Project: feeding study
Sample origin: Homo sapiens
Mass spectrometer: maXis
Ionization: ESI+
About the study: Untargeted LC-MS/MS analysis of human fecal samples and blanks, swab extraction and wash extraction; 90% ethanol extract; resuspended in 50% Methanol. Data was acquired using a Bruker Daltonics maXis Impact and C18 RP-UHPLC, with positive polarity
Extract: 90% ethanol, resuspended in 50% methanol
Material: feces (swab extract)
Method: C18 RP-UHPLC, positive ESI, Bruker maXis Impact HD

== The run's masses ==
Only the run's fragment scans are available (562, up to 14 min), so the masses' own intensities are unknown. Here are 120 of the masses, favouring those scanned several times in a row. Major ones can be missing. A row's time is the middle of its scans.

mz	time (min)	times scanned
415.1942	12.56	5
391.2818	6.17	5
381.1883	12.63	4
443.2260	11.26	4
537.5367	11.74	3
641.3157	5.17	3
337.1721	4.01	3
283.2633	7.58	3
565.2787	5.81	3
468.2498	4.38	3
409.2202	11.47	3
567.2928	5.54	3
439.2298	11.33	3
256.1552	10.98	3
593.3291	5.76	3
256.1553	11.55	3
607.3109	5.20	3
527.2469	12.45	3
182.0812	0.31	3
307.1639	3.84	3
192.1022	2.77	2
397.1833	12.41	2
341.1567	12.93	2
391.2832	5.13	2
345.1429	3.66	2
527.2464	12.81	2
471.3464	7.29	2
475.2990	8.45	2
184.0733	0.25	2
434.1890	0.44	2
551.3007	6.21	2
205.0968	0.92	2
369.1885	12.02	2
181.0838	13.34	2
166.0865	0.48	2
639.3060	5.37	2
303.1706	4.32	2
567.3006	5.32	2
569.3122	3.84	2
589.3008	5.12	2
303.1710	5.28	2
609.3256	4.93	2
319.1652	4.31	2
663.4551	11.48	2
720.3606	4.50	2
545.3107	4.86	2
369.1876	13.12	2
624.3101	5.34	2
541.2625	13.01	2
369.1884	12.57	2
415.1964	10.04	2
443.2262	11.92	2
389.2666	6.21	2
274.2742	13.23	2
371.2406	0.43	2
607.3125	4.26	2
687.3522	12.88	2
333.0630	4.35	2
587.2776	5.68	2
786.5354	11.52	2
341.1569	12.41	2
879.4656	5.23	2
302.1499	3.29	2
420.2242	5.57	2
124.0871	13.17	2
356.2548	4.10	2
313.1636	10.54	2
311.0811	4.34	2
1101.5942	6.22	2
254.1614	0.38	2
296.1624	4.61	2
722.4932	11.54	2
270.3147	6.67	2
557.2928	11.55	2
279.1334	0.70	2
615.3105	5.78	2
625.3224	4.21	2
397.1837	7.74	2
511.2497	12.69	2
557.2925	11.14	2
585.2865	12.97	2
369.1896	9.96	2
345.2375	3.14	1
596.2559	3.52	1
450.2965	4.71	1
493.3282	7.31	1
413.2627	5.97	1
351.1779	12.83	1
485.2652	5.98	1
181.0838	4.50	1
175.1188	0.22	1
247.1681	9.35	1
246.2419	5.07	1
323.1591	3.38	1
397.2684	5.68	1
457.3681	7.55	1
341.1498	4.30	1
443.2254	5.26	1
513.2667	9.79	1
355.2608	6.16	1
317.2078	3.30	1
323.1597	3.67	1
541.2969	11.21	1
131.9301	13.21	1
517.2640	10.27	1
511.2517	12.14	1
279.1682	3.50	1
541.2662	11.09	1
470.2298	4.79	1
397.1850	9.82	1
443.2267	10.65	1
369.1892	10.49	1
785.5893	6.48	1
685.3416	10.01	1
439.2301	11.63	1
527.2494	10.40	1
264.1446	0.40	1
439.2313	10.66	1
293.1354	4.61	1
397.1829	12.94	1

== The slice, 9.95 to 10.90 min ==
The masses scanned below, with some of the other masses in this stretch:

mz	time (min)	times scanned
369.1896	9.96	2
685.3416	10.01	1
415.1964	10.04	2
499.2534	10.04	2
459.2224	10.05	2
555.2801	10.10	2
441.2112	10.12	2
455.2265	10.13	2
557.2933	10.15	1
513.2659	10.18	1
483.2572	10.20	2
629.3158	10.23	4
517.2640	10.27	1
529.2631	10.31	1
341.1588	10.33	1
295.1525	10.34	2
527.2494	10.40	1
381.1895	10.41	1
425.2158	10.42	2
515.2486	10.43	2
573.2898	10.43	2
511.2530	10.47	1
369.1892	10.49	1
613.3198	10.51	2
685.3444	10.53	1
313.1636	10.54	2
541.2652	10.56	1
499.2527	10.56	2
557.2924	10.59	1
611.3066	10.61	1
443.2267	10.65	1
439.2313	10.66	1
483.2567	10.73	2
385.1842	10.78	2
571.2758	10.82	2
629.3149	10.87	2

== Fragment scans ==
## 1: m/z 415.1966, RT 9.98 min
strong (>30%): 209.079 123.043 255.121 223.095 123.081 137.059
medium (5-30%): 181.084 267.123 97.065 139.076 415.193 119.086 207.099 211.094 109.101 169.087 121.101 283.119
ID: Tentative formulas, best first: C20H31O9+ 0.47. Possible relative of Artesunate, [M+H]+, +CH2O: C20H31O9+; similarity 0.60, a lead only.

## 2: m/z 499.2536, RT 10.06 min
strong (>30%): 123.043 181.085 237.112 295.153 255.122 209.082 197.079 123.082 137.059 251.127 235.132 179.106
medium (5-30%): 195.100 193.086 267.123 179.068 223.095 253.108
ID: Tentative formulas, best first: C25H39O10+ 0.23.

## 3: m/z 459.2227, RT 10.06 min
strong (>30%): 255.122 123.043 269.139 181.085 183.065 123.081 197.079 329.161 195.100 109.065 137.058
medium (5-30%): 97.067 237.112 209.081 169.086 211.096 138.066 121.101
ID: Best ion formula, uncertain: C20H36NaO10+. Another ion of the same compound would help confirm this. Estimated probability 0.80.
Peak formulas, by exact mass:
  169.086 = C9H13O3+
  121.101 = C9H13+
  109.065 = C7H9O+
  97.067 = C6H9O+

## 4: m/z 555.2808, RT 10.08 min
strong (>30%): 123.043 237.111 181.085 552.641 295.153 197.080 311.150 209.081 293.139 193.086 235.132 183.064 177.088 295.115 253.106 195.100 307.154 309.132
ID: Tentative formulas, best first: C28H43O11+ 0.20.

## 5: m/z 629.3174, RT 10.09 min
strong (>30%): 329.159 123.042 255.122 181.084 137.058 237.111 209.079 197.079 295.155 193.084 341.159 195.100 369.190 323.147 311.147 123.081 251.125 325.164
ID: Tentative formulas, best first: C31H49O13+ 0.20.

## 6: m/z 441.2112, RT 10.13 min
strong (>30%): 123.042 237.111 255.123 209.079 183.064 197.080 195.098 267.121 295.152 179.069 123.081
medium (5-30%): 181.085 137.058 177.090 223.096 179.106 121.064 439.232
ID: Best ion formula, uncertain: C20H34NaO9+. This scan alone may not settle the call. Estimated probability 0.75.

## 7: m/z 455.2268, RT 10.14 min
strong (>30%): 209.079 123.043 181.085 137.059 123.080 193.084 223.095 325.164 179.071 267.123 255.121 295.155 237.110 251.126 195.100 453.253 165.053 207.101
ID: Ion C21H36NaO9+, likely [M+Na]+ of C21H36O9; structure open. Estimated probability 0.80.

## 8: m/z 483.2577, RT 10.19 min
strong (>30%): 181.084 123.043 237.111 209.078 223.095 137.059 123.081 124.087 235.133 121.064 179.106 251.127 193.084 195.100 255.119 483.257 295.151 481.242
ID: Tentative formulas, best first: C25H39O9+ 0.28.

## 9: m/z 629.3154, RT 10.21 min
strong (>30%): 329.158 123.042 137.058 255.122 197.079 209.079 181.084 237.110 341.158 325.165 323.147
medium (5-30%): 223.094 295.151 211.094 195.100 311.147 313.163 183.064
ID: Tentative formulas, best first: C31H49O13+ 0.16.

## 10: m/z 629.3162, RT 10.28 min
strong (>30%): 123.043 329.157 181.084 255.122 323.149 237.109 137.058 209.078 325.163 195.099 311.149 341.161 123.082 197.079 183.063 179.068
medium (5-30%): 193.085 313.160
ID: Tentative formulas, best first: C31H49O13+ 0.21.

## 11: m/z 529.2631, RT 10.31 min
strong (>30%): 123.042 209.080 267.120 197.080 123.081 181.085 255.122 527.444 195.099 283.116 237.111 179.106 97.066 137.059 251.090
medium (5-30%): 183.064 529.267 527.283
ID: Small ions: 97.066 C6H9O+. Tentative formulas, best first: C26H41O11+ 0.28.

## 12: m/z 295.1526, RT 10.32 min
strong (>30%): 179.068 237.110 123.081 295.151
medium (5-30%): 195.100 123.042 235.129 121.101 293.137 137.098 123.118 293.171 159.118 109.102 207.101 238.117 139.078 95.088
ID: Tentative formulas, best first: C16H23O5+ 0.61; C14H22F3O3+ 0.10. Top candidate: [M+H]+ of C16H22O5. Assuming C16H23O5+: assigned product ions: 207.101 C12H15O3+, 159.118 C12H15+, 123.118 C9H15+, 121.101 C9H13+, 109.102 C8H13+.

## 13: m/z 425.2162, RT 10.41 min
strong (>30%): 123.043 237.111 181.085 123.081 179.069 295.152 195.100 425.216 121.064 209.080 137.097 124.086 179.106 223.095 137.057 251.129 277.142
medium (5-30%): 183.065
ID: Ion C20H34NaO8+, likely [M+Na]+ of C20H34O8; structure open. This scan alone may not settle the call. Estimated probability 0.74.
Peak formulas, by exact mass:
  425.216 = C20H34NaO8+ (precursor)
  277.142 = C14H22NaO4+
  251.129 = C14H19O4+
  137.097 = C9H13O+

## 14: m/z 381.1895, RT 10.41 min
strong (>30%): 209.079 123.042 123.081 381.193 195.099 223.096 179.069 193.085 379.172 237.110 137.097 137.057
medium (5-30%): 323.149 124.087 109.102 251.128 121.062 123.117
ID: Ion C18H30NaO7+, likely [M+Na]+ of C18H30O7; structure open. Estimated probability 0.90.
Peak formulas, by exact mass:
  381.193 = C18H30NaO7+ (precursor)
  137.097 = C9H13O+
  123.117 = C9H15+
  109.102 = C8H13+

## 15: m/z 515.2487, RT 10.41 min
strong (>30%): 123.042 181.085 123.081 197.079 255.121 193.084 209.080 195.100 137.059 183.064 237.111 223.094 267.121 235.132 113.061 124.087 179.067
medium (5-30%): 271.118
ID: Small ions: 113.061 C6H9O2+. Tentative formulas, best first: C25H39O11+ 0.31.

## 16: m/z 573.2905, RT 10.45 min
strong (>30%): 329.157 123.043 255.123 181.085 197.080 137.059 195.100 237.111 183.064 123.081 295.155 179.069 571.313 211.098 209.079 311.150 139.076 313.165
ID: Tentative formulas, best first: C28H45O12+ 0.23.

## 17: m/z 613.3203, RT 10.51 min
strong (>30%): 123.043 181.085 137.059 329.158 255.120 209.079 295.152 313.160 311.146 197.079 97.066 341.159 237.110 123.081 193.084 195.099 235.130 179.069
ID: Small ions: 97.066 C6H9O+. Tentative formulas, best first: C31H49O12+ 0.24.

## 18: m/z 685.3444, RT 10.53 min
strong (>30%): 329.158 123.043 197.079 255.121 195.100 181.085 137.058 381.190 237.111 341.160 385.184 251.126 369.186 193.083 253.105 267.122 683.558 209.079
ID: Tentative formulas, best first: C34H53O14+ 0.17.

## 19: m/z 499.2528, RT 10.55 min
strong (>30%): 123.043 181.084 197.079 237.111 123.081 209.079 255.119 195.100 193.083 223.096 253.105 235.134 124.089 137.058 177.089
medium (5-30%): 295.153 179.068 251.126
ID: Tentative formulas, best first: C25H39O10+ 0.28; C23H40NaO10+ 0.08.

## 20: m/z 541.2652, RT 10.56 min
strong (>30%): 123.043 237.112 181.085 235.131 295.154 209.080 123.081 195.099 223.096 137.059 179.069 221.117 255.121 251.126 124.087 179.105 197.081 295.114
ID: Tentative formulas, best first: C27H41O11+ 0.15.

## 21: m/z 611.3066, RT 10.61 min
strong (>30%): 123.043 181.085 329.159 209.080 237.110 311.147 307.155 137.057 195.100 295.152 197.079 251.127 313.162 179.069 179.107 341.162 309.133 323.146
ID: Tentative formulas, best first: C31H47O12+ 0.34.

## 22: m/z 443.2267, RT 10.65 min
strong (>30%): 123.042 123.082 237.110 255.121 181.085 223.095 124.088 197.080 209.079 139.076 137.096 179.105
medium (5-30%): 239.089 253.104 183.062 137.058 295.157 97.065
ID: Best ion formula, uncertain: C20H36NaO9+. This scan alone may not settle the call. Estimated probability 0.70.
Peak formulas, by exact mass:
  253.104 = C11H18NaO5+
  139.076 = C8H11O2+
  137.096 = C9H13O+
  97.065 = C6H9O+

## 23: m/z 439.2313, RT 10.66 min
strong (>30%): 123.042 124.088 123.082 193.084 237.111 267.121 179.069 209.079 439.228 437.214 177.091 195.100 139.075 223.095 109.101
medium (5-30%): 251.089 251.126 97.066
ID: Tentative formulas, best first: C23H35O8+ 0.31.

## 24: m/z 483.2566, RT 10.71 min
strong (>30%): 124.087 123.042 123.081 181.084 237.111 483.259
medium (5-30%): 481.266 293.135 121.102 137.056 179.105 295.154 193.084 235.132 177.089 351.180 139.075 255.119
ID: Small ions: 121.102 C9H13+. Tentative formulas, best first: C23H40NaO9+ 0.12.

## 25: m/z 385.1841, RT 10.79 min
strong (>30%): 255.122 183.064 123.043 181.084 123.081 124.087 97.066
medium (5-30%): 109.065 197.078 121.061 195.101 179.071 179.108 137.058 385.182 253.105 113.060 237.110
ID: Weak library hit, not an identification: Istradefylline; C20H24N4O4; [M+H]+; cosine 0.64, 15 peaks.

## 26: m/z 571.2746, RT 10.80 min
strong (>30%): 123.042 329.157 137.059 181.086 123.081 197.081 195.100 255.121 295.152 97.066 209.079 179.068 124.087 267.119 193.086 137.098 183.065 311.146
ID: Small ions: 137.098 C9H13O+. Tentative formulas, best first: C28H43O12+ 0.31.

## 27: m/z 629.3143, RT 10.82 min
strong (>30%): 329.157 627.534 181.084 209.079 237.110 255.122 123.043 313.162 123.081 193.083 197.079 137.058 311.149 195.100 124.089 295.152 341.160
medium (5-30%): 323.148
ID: Unknown.

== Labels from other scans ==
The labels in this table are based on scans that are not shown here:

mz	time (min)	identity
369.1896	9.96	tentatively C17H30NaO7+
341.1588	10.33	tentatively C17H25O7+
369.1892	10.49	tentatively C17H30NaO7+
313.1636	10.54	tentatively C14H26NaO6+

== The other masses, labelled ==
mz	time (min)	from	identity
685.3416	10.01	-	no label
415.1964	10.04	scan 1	no label
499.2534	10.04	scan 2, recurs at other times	no label (perhaps background, or a peak's tail)
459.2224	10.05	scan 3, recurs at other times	tentatively C20H36NaO10+ (perhaps background, or a peak's tail)
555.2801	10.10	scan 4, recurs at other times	no label (perhaps background, or a peak's tail)
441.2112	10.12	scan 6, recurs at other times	tentatively C20H34NaO9+ (perhaps background, or a peak's tail)
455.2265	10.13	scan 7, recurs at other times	probably C21H36O9 [M+Na]+ (perhaps background, or a peak's tail)
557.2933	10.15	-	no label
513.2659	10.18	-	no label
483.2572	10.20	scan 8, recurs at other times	no label (perhaps background, or a peak's tail)
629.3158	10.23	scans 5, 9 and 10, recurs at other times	no label (perhaps background, or a peak's tail)
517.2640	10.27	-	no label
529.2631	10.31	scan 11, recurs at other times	no label (perhaps background, or a peak's tail)
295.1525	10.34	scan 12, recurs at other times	no label (perhaps background, or a peak's tail)
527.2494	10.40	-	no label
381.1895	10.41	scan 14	probably C18H30O7 [M+Na]+
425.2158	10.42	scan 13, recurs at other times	probably C20H34O8 [M+Na]+ (perhaps background, or a peak's tail)
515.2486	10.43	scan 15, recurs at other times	no label (perhaps background, or a peak's tail)
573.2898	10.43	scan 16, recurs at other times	no label (perhaps background, or a peak's tail)
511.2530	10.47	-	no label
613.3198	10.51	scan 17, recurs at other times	no label (perhaps background, or a peak's tail)
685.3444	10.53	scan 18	no label
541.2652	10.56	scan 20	no label
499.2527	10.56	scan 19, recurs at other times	no label (perhaps background, or a peak's tail)
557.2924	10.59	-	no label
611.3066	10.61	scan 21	no label
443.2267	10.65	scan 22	tentatively C20H36NaO9+
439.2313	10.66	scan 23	no label
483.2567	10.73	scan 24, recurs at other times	no label (perhaps background, or a peak's tail)
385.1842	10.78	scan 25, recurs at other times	no label (perhaps background, or a peak's tail)
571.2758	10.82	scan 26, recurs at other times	no label (perhaps background, or a peak's tail)
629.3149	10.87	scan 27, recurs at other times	no label (perhaps background, or a peak's tail)